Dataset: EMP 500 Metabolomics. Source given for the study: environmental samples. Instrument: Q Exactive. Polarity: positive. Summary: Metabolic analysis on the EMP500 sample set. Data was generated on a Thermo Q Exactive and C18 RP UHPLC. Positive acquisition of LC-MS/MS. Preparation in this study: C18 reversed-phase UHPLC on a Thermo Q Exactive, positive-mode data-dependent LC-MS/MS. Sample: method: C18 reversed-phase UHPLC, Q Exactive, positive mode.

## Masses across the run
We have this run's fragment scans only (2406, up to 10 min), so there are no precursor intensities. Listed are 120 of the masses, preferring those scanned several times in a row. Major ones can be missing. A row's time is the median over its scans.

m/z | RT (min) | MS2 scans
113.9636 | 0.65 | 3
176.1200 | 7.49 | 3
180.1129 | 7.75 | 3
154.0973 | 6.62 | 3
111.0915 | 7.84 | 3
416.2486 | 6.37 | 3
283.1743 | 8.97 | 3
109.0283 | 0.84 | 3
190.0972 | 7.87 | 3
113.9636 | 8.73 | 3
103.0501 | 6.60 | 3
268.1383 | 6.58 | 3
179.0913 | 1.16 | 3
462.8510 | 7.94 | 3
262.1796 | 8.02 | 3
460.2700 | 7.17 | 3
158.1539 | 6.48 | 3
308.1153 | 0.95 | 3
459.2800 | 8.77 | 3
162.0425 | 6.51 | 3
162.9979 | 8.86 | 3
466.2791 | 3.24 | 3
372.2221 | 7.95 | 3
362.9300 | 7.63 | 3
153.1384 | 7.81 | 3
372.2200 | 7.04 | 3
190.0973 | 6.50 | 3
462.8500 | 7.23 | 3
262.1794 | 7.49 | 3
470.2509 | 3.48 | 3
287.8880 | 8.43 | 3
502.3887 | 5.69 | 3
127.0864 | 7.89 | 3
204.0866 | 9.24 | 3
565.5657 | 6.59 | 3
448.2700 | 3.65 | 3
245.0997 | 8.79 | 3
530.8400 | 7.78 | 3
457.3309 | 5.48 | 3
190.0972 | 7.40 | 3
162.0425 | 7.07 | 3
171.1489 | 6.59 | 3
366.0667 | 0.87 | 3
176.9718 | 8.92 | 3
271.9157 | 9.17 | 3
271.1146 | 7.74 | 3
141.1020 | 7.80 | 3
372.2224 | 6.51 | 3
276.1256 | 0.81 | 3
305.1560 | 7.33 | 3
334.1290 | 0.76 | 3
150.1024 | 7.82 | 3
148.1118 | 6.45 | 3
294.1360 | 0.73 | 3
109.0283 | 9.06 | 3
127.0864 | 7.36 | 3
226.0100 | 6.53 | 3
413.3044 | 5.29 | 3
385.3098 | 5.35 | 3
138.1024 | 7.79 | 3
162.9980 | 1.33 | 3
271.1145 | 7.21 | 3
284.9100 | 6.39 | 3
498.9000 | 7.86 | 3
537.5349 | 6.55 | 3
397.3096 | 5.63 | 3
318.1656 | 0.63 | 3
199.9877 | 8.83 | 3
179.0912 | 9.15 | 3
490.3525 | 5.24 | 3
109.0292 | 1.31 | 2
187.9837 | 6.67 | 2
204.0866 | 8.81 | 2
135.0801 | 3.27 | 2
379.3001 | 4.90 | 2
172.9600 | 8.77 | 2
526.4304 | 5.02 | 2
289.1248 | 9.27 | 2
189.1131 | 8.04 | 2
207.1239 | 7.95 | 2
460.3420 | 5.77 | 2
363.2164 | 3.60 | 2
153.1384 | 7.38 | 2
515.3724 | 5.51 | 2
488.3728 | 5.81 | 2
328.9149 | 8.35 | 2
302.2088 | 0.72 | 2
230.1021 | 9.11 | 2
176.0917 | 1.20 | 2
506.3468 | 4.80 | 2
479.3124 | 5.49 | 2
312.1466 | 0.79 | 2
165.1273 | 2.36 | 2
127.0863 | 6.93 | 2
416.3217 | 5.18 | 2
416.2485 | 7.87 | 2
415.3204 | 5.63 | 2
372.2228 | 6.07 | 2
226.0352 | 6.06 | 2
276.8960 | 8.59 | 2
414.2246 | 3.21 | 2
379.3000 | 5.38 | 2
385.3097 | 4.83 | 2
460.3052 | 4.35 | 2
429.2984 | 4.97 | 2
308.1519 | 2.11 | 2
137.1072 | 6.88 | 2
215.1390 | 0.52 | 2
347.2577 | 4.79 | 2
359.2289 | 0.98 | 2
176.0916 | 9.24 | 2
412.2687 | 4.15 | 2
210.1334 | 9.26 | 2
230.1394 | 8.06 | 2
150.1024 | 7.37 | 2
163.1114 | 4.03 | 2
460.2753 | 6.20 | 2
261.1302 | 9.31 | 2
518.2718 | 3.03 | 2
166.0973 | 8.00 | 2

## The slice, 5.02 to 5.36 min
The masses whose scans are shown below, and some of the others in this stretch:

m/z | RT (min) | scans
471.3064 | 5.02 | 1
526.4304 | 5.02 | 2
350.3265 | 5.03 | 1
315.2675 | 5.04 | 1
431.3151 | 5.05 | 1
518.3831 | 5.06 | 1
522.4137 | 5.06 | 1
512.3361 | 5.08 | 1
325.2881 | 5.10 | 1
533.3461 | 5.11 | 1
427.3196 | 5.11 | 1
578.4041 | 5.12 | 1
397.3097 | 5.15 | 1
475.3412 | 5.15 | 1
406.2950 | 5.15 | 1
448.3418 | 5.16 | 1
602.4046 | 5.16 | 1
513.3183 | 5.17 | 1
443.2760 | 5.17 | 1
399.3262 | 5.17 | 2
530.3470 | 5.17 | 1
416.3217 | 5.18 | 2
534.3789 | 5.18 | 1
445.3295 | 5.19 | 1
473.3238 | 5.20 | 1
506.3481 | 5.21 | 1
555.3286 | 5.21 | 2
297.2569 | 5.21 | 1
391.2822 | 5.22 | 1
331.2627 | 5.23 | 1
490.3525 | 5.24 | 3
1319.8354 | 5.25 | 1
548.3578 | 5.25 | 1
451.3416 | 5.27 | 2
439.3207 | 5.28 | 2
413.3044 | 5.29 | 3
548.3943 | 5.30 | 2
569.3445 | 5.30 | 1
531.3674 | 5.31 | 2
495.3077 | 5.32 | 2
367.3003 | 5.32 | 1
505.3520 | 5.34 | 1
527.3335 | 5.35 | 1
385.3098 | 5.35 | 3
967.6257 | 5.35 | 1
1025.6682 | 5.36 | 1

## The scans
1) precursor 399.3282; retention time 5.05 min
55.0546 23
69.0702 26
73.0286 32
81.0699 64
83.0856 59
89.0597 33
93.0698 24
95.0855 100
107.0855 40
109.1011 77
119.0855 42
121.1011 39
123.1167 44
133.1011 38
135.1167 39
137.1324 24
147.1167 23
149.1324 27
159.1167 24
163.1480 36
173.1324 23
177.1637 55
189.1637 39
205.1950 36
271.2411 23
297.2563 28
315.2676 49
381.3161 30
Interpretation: Low-mass fragments fit 173.1324 C13H17+, 163.1480 C12H19+, 159.1167 C12H15+, 149.1324 C11H17+, 147.1167 C11H15+, 137.1324 C10H17+, 135.1167 C10H15+, 133.1011 C10H13+, 123.1167 C9H15+, 121.1011 C9H13+, 119.0855 C9H11+, 109.1011 C8H13+, 107.0855 C8H11+, 95.0855 C7H11+, 93.0698 C7H9+, 89.0597 C4H9O2+, 83.0856 C6H11+, 81.0699 C6H9+, 73.0286 C3H5O2+, 69.0702 C5H9+, 55.0546 C4H7+.

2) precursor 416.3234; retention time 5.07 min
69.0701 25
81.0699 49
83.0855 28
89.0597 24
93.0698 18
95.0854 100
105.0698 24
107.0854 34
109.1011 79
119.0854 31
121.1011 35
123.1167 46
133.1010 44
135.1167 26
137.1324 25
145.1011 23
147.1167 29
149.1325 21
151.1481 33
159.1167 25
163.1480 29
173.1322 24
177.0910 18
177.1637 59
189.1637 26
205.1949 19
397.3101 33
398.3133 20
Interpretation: Ion formula probably C27H43O3+. The selected precursor is its M+1 isotope peak. Confidence 0.63.

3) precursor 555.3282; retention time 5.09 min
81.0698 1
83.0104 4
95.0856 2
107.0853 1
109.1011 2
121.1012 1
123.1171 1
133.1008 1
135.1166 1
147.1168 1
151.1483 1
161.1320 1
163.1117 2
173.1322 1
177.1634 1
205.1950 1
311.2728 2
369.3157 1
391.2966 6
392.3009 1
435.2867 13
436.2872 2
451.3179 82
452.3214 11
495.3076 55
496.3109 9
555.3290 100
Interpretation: Likely formula C31H48O7 ([M+Na]+, ion C31H48NaO7+). Confidence 0.99. Class: Steroids and steroid derivatives.
Annotated peaks: 83.0104 C2H4NaO2+ | 391.2966 C26H40NaO+ | 435.2867 C27H40NaO3+ | 451.3179 C28H44NaO3+ | 495.3076 C29H44NaO5+ loss of C2H4O2 | 555.3290 C31H48NaO7+ precursor

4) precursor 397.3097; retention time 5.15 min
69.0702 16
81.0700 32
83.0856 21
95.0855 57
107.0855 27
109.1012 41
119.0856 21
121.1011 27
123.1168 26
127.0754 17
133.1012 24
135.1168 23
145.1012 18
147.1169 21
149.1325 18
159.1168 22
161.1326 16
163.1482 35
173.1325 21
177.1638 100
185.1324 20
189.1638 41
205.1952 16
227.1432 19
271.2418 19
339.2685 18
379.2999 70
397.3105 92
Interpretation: The ion is C27H41O2+. Confidence 1.00.
Annotated peaks: 69.0702 C5H9+ | 81.0700 C6H9+ | 83.0856 C6H11+ | 95.0855 C7H11+ | 107.0855 C8H11+ | 109.1012 C8H13+ | 119.0856 C9H11+ | 121.1011 C9H13+ | 123.1168 C9H15+ | 127.0754 C7H11O2+ | 133.1012 C10H13+ | 135.1168 C10H15+ | 145.1012 C11H13+ | 147.1169 C11H15+ | 149.1325 C11H17+ | 159.1168 C12H15+ | 161.1326 C12H17+ | 163.1482 C12H19+ | 173.1325 C13H17+ | 177.1638 C13H21+ | 185.1324 C14H17+ | 189.1638 C14H21+ | 205.1952 C15H25+ | 227.1432 C16H19O+ | 271.2418 C20H31+ | 339.2685 C24H35O+ loss of C3H6O | 379.2999 C27H39O+ loss of H2O | 397.3105 C27H41O2+ precursor

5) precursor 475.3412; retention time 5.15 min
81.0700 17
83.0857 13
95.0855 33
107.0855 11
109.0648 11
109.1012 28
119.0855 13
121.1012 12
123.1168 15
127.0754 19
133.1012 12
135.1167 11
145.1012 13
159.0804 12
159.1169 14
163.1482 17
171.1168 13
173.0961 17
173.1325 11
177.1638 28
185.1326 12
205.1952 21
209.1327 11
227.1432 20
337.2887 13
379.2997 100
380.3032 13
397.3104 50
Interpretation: The ion is C29H47O5+. Confidence 1.00.
Annotated peaks: 81.0700 C6H9+ | 83.0857 C6H11+ | 95.0855 C7H11+ | 107.0855 C8H11+ | 109.0648 C7H9O+ | 109.1012 C8H13+ | 119.0855 C9H11+ | 121.1012 C9H13+ | 123.1168 C9H15+ | 127.0754 C7H11O2+ | 133.1012 C10H13+ | 135.1167 C10H15+ | 145.1012 C11H13+ | 159.0804 C11H11O+ | 159.1169 C12H15+ | 163.1482 C12H19+ | 171.1168 C13H15+ | 173.0961 C12H13O+ | 173.1325 C13H17+ | 177.1638 C13H21+ | 185.1326 C14H17+ | 205.1952 C15H25+ | 209.1327 C16H17+ | 227.1432 C16H19O+ | 337.2887 C25H37+ | 379.2997 C27H39O+ | 397.3104 C27H41O2+ loss of C2H6O3

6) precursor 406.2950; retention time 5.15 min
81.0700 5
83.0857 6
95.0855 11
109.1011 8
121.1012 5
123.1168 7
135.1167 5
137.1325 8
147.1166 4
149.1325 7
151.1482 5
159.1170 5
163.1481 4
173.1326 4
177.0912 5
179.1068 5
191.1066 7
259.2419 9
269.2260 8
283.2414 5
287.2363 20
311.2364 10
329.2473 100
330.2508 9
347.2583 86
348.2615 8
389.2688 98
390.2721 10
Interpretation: The ion is C24H40NO4+. Confidence 1.00.
Annotated peaks: 81.0700 C6H9+ | 83.0857 C6H11+ | 95.0855 C7H11+ | 109.1011 C8H13+ | 121.1012 C9H13+ | 123.1168 C9H15+ | 135.1167 C10H15+ | 137.1325 C10H17+ | 147.1166 C11H15+ | 149.1325 C11H17+ | 151.1482 C11H19+ | 159.1170 C12H15+ | 163.1481 C12H19+ | 173.1326 C13H17+ | 177.0912 C11H13O2+ | 179.1068 C11H15O2+ | 191.1066 C12H15O2+ | 259.2419 C19H31+ | 269.2260 C20H29+ | 283.2414 C21H31+ | 287.2363 C20H31O+ | 311.2364 C22H31O+ | 329.2473 C22H33O2+ loss of C2H7NO2 | 347.2583 C22H35O3+ loss of C2H5NO | 389.2688 C24H37O4+ loss of NH3

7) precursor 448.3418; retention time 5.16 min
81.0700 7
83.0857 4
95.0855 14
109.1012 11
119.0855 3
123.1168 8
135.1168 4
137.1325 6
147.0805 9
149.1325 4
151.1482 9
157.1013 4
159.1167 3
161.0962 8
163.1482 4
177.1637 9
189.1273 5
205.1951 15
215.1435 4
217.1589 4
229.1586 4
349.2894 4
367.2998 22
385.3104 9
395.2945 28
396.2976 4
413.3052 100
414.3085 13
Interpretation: The ion is C27H46NO4+. Confidence 1.00.
Annotated peaks: 81.0700 C6H9+ | 83.0857 C6H11+ | 95.0855 C7H11+ | 109.1012 C8H13+ | 123.1168 C9H15+ | 135.1168 C10H15+ | 137.1325 C10H17+ | 147.0805 C10H11O+ | 149.1325 C11H17+ | 151.1482 C11H19+ | 157.1013 C12H13+ | 161.0962 C11H13O+ | 163.1482 C12H19+ | 177.1637 C13H21+ | 189.1273 C13H17O+ | 205.1951 C15H25+ | 217.1589 C15H21O+ | 349.2894 C26H37+ | 367.2998 C26H39O+ | 385.3104 C26H41O2+ loss of CH5NO2 | 395.2945 C27H39O2+ loss of 2 H2O + NH3 | 413.3052 C27H41O3+ loss of H2O + NH3

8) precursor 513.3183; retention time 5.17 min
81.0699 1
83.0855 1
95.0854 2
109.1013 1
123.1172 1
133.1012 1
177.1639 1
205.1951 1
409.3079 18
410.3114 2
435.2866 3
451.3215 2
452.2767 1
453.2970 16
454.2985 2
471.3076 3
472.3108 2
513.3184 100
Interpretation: Likely formula C29H46O6 ([M+Na]+, ion C29H46NaO6+). Confidence 0.95.
Annotated peaks: 81.0699 C6H9+ | 95.0854 C7H11+ | 109.1013 C8H13+ | 177.1639 C13H21+ | 205.1951 C15H25+ | 409.3079 C26H42NaO2+ | 435.2866 C27H40NaO3+ loss of C2H6O3 | 453.2970 C27H42NaO4+ loss of C2H4O2 | 471.3076 C27H44NaO5+ loss of C2H2O | 513.3184 C29H46NaO6+ precursor

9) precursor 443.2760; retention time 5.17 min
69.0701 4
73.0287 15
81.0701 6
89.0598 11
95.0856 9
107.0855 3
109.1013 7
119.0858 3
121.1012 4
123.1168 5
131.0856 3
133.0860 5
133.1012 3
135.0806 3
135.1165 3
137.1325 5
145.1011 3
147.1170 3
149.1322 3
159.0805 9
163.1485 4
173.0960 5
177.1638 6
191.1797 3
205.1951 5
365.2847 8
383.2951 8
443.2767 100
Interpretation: Ion formula probably C25H40NaO5+. This scan alone may not settle the call. Confidence 0.67.
Annotated peaks: 69.0701 C5H9+ | 73.0287 C3H5O2+ | 81.0701 C6H9+ | 95.0856 C7H11+ | 107.0855 C8H11+ | 109.1013 C8H13+ | 119.0858 C9H11+ | 121.1012 C9H13+ | 123.1168 C9H15+ | 131.0856 C10H11+ | 133.1012 C10H13+ | 135.0806 C9H11O+ | 135.1165 C10H15+ | 137.1325 C10H17+ | 145.1011 C11H13+ | 147.1170 C11H15+ | 149.1322 C11H17+ | 159.0805 C11H11O+ | 163.1485 C12H19+ | 173.0960 C12H13O+ | 177.1638 C13H21+ | 191.1797 C14H23+ | 205.1951 C15H25+ | 443.2767 C25H40NaO5+ precursor

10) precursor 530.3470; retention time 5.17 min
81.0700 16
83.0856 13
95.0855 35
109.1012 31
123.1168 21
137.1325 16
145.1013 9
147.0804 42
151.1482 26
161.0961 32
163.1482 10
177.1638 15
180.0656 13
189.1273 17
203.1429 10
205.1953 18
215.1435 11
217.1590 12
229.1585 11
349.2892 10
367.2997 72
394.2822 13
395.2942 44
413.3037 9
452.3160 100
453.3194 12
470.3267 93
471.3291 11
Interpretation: Likely formula C31H47NO6 ([M+H]+, ion C31H48NO6+). Confidence 0.95.
Annotated peaks: 81.0700 C6H9+ | 83.0856 C6H11+ | 95.0855 C7H11+ | 109.1012 C8H13+ | 123.1168 C9H15+ | 137.1325 C10H17+ | 145.1013 C11H13+ | 147.0804 C10H11O+ | 151.1482 C11H19+ | 161.0961 C11H13O+ | 163.1482 C12H19+ | 177.1638 C13H21+ | 180.0656 C9H10NO3+ | 189.1273 C13H17O+ | 203.1429 C14H19O+ | 205.1953 C15H25+ | 215.1435 C15H19O+ | 217.1590 C15H21O+ | 229.1585 C16H21O+ | 349.2892 C26H37+ | 367.2997 C26H39O+ | 395.2942 C27H39O2+ | 413.3037 C27H41O3+ | 452.3160 C29H42NO3+ loss of C2H6O3 | 470.3267 C29H44NO4+ loss of C2H4O2

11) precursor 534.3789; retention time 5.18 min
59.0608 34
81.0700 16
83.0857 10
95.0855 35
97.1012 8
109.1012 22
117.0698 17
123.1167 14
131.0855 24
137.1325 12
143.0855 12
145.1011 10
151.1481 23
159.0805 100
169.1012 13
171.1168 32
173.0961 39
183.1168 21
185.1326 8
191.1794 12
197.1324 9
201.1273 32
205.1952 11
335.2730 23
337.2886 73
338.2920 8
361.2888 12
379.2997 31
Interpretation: Likely formula C31H48O6 ([M+NH4]+, ion C31H52NO6+). Confidence 0.99.
Annotated peaks: 81.0700 C6H9+ | 83.0857 C6H11+ | 95.0855 C7H11+ | 97.1012 C7H13+ | 109.1012 C8H13+ | 117.0698 C9H9+ | 123.1167 C9H15+ | 131.0855 C10H11+ | 137.1325 C10H17+ | 143.0855 C11H11+ | 145.1011 C11H13+ | 151.1481 C11H19+ | 159.0805 C11H11O+ | 169.1012 C13H13+ | 171.1168 C13H15+ | 173.0961 C12H13O+ | 183.1168 C14H15+ | 185.1326 C14H17+ | 191.1794 C14H23+ | 197.1324 C15H17+ | 201.1273 C14H17O+ | 205.1952 C15H25+ | 337.2886 C25H37+

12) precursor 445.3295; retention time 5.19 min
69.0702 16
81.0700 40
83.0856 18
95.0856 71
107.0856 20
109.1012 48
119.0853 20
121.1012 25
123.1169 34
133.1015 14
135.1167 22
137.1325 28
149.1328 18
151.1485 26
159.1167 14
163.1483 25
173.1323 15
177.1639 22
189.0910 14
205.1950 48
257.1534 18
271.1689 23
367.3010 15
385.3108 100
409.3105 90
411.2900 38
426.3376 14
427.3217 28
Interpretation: Ion formula probably C28H45O4+. Confidence 0.84.
Annotated peaks: 69.0702 C5H9+ | 81.0700 C6H9+ | 83.0856 C6H11+ | 95.0856 C7H11+ | 107.0856 C8H11+ | 109.1012 C8H13+ | 119.0853 C9H11+ | 121.1012 C9H13+ | 123.1169 C9H15+ | 133.1015 C10H13+ | 135.1167 C10H15+ | 137.1325 C10H17+ | 149.1328 C11H17+ | 151.1485 C11H19+ | 159.1167 C12H15+ | 163.1483 C12H19+ | 173.1323 C13H17+ | 177.1639 C13H21+ | 189.0910 C12H13O2+ | 205.1950 C15H25+ | 257.1534 C17H21O2+ | 271.1689 C18H23O2+ | 367.3010 C26H39O+ loss of C2H6O3 | 385.3108 C26H41O2+ loss of C2H4O2 | 409.3105 C28H41O2+ loss of 2 H2O | 411.2900 C27H39O3+ | 427.3217 C28H43O3+ loss of H2O

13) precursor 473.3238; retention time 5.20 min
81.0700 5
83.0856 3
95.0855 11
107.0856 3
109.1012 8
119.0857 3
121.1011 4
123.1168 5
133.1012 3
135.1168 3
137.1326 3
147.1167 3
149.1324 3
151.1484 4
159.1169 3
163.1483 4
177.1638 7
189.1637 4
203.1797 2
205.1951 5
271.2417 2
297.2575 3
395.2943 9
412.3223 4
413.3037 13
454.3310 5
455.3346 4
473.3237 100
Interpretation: The ion is C27H46NaO5+. Another ion of the same compound would help confirm this. Confidence 0.94.
Annotated peaks: 81.0700 C6H9+ | 83.0856 C6H11+ | 95.0855 C7H11+ | 107.0856 C8H11+ | 109.1012 C8H13+ | 119.0857 C9H11+ | 121.1011 C9H13+ | 123.1168 C9H15+ | 133.1012 C10H13+ | 135.1168 C10H15+ | 137.1326 C10H17+ | 147.1167 C11H15+ | 149.1324 C11H17+ | 151.1484 C11H19+ | 159.1169 C12H15+ | 163.1483 C12H19+ | 177.1638 C13H21+ | 189.1637 C14H21+ | 203.1797 C15H23+ | 205.1951 C15H25+ | 271.2417 C20H31+ | 297.2575 C22H33+ | 395.2943 C27H39O2+ | 473.3237 C27H46NaO5+ precursor

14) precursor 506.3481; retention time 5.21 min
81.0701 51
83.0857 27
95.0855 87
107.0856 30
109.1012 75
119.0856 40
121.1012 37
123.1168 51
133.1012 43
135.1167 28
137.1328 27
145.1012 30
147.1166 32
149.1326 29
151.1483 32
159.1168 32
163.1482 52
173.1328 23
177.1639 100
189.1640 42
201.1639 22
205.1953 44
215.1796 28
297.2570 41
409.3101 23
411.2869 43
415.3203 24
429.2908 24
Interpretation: Likely formula C29H44O6 ([M+NH4]+, ion C29H48NO6+). Confidence 0.85.
Annotated peaks: 81.0701 C6H9+ | 83.0857 C6H11+ | 95.0855 C7H11+ | 107.0856 C8H11+ | 109.1012 C8H13+ | 119.0856 C9H11+ | 121.1012 C9H13+ | 123.1168 C9H15+ | 133.1012 C10H13+ | 135.1167 C10H15+ | 137.1328 C10H17+ | 145.1012 C11H13+ | 147.1166 C11H15+ | 149.1326 C11H17+ | 151.1483 C11H19+ | 159.1168 C12H15+ | 163.1482 C12H19+ | 173.1328 C13H17+ | 177.1639 C13H21+ | 189.1640 C14H21+ | 201.1639 C15H21+ | 205.1953 C15H25+ | 215.1796 C16H23+ | 297.2570 C22H33+ | 409.3101 C28H41O2+ | 415.3203 C27H43O3+ loss of C2H5NO3

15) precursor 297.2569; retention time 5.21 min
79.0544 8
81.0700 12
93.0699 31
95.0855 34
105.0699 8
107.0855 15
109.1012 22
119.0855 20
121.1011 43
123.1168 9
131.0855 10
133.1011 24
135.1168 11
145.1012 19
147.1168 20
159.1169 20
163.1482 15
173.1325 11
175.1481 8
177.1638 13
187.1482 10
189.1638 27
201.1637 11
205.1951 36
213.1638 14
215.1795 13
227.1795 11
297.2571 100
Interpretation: The ion is C22H33+. Confidence 0.94.
Annotated peaks: 79.0544 C6H7+ | 81.0700 C6H9+ | 93.0699 C7H9+ | 95.0855 C7H11+ | 105.0699 C8H9+ | 107.0855 C8H11+ | 109.1012 C8H13+ | 119.0855 C9H11+ | 121.1011 C9H13+ | 123.1168 C9H15+ | 131.0855 C10H11+ | 133.1011 C10H13+ | 135.1168 C10H15+ | 145.1012 C11H13+ | 147.1168 C11H15+ | 159.1169 C12H15+ | 163.1482 C12H19+ | 173.1325 C13H17+ | 175.1481 C13H19+ | 177.1638 C13H21+ | 187.1482 C14H19+ | 189.1638 C14H21+ | 201.1637 C15H21+ loss of C7H12 | 205.1951 C15H25+ loss of C7H8 | 213.1638 C16H21+ loss of C6H12 | 215.1795 C16H23+ loss of C6H10 | 227.1795 C17H23+ loss of C5H10 | 297.2571 C22H33+ precursor

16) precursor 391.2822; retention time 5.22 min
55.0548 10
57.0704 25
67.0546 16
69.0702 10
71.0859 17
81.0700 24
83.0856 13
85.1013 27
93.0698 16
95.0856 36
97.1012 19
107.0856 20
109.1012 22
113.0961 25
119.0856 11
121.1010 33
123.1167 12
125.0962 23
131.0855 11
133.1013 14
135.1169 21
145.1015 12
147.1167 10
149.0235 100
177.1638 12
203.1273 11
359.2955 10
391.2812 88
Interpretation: Formula candidates: C24H39O4+ 0.52. If C24H39O4+: assigned product ions: 203.1273 C10H19O4+, 177.1638 C13H21+, 149.0235 C8H5O3+, 147.1167 C11H15+, 145.1015 C11H13+, 135.1169 C10H15+, 133.1013 C10H13+, 131.0855 C10H11+, 125.0962 C8H13O+, 123.1167 C9H15+, 121.1010 C9H13+, 119.0856 C9H11+, 113.0961 C7H13O+, 109.1012 C8H13+, 107.0856 C8H11+, 97.1012 C7H13+, 95.0856 C7H11+, 93.0698 C7H9+, 85.1013 C6H13+, 83.0856 C6H11+, 81.0700 C6H9+, 71.0859 C5H11+, 69.0702 C5H9+, 67.0546 C5H7+, 57.0704 C4H9+, 55.0548 C4H7+. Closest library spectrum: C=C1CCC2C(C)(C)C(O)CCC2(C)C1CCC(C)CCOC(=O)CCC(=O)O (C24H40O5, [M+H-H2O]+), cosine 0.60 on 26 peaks; too weak to name it. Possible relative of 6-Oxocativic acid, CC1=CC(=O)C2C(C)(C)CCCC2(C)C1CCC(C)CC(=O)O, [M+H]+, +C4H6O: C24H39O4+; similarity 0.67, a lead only.

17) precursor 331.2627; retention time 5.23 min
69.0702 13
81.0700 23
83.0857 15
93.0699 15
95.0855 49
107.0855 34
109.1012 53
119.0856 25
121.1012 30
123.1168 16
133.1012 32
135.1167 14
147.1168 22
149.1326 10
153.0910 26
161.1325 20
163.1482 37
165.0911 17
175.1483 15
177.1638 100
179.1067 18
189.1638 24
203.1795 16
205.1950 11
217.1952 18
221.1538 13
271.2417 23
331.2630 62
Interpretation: The ion is C22H35O2+. Confidence 1.00.
Annotated peaks: 69.0702 C5H9+ | 81.0700 C6H9+ | 83.0857 C6H11+ | 93.0699 C7H9+ | 95.0855 C7H11+ | 107.0855 C8H11+ | 109.1012 C8H13+ | 119.0856 C9H11+ | 121.1012 C9H13+ | 123.1168 C9H15+ | 133.1012 C10H13+ | 135.1167 C10H15+ | 147.1168 C11H15+ | 149.1326 C11H17+ | 153.0910 C9H13O2+ | 161.1325 C12H17+ | 163.1482 C12H19+ | 165.0911 C10H13O2+ | 175.1483 C13H19+ | 177.1638 C13H21+ | 179.1067 C11H15O2+ | 189.1638 C14H21+ | 203.1795 C15H23+ | 205.1950 C15H25+ | 217.1952 C16H25+ | 221.1538 C14H21O2+ | 271.2417 C20H31+ loss of C2H4O2 | 331.2630 C22H35O2+ precursor

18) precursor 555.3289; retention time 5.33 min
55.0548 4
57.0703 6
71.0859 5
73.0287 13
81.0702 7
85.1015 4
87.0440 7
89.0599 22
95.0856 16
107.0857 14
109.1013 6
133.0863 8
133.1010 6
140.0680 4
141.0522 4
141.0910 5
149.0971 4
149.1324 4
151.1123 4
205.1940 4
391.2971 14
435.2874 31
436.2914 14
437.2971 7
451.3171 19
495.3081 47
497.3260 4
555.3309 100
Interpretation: Ion formula probably C31H48NaO7+. Confidence 0.74.
Annotated peaks: 55.0548 C4H7+ | 57.0703 C4H9+ | 71.0859 C5H11+ | 73.0287 C3H5O2+ | 81.0702 C6H9+ | 85.1015 C6H13+ | 87.0440 C4H7O2+ | 95.0856 C7H11+ | 107.0857 C8H11+ | 109.1013 C8H13+ | 133.1010 C10H13+ | 141.0522 C5H10NaO3+ | 141.0910 C8H13O2+ | 149.1324 C11H17+ | 151.1123 C10H15O+ | 391.2971 C26H40NaO+ | 451.3171 C28H44NaO3+ | 495.3081 C29H44NaO5+ loss of C2H4O2 | 497.3260 C31H45O5+ | 555.3309 C31H48NaO7+ precursor

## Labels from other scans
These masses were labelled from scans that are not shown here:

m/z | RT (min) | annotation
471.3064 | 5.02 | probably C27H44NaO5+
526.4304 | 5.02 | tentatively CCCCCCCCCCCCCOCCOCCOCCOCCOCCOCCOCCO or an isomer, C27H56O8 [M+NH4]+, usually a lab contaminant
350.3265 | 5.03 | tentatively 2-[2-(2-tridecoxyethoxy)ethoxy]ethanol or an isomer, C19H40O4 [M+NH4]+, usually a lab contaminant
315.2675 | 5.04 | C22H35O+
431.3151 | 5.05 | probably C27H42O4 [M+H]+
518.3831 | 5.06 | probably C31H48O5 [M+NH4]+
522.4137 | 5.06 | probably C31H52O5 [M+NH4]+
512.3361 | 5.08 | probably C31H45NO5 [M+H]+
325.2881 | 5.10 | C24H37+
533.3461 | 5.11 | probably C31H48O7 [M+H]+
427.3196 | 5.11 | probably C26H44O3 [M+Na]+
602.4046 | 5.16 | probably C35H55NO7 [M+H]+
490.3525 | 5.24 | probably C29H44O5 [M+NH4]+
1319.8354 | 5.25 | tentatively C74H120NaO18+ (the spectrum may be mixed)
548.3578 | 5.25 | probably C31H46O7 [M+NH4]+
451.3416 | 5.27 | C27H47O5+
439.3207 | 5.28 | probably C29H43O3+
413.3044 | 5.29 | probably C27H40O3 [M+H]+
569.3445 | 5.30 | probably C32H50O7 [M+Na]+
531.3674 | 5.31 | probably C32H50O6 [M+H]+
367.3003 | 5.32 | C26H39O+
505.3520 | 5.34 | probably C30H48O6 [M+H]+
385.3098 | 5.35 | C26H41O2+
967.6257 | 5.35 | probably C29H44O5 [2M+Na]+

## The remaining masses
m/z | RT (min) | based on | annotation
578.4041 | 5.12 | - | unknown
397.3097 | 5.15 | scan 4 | C27H41O2+
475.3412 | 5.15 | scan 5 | C29H47O5+
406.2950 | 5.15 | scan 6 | C24H40NO4+
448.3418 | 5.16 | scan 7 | C27H46NO4+
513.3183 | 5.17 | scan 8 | probably C29H46O6 [M+Na]+
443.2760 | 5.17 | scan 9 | tentatively C25H40NaO5+
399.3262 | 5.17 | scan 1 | unknown
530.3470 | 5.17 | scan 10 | probably C31H47NO6 [M+H]+
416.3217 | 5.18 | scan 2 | perhaps an isotope peak of C27H43O3+
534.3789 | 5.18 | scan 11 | probably C31H48O6 [M+NH4]+
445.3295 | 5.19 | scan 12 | tentatively C28H45O4+
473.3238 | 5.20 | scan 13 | probably C27H46NaO5+
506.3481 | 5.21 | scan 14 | probably C29H44O6 [M+NH4]+
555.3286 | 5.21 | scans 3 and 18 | probably C31H48O7 [M+Na]+
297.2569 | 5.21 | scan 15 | C22H33+
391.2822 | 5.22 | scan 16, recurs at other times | unknown (perhaps background, or a peak's tail)
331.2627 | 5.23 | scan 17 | C22H35O2+
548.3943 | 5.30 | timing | probably [M+NH4]+ of the molecule that gives 531.3674 (C32H50O6)
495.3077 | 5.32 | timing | probably [M+Na]+ of the molecule that gives 490.3525 (C29H44O5)
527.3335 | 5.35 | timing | probably [M+Na]+ of the molecule that gives 505.3520 (C30H48O6)
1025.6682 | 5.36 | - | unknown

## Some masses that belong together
- At 5.24 min, 2 masses probably come from one molecule, C29H44O5: 490.3525 [M+NH4]+ and 495.3077 [M+Na]+.
- At 5.31 min, 2 masses probably come from one molecule, C32H50O6: 531.3674 [M+H]+ and 548.3943 [M+NH4]+.
- At 5.34 min, 2 masses probably come from one molecule, C30H48O6: 505.3520 [M+H]+ and 527.3335 [M+Na]+.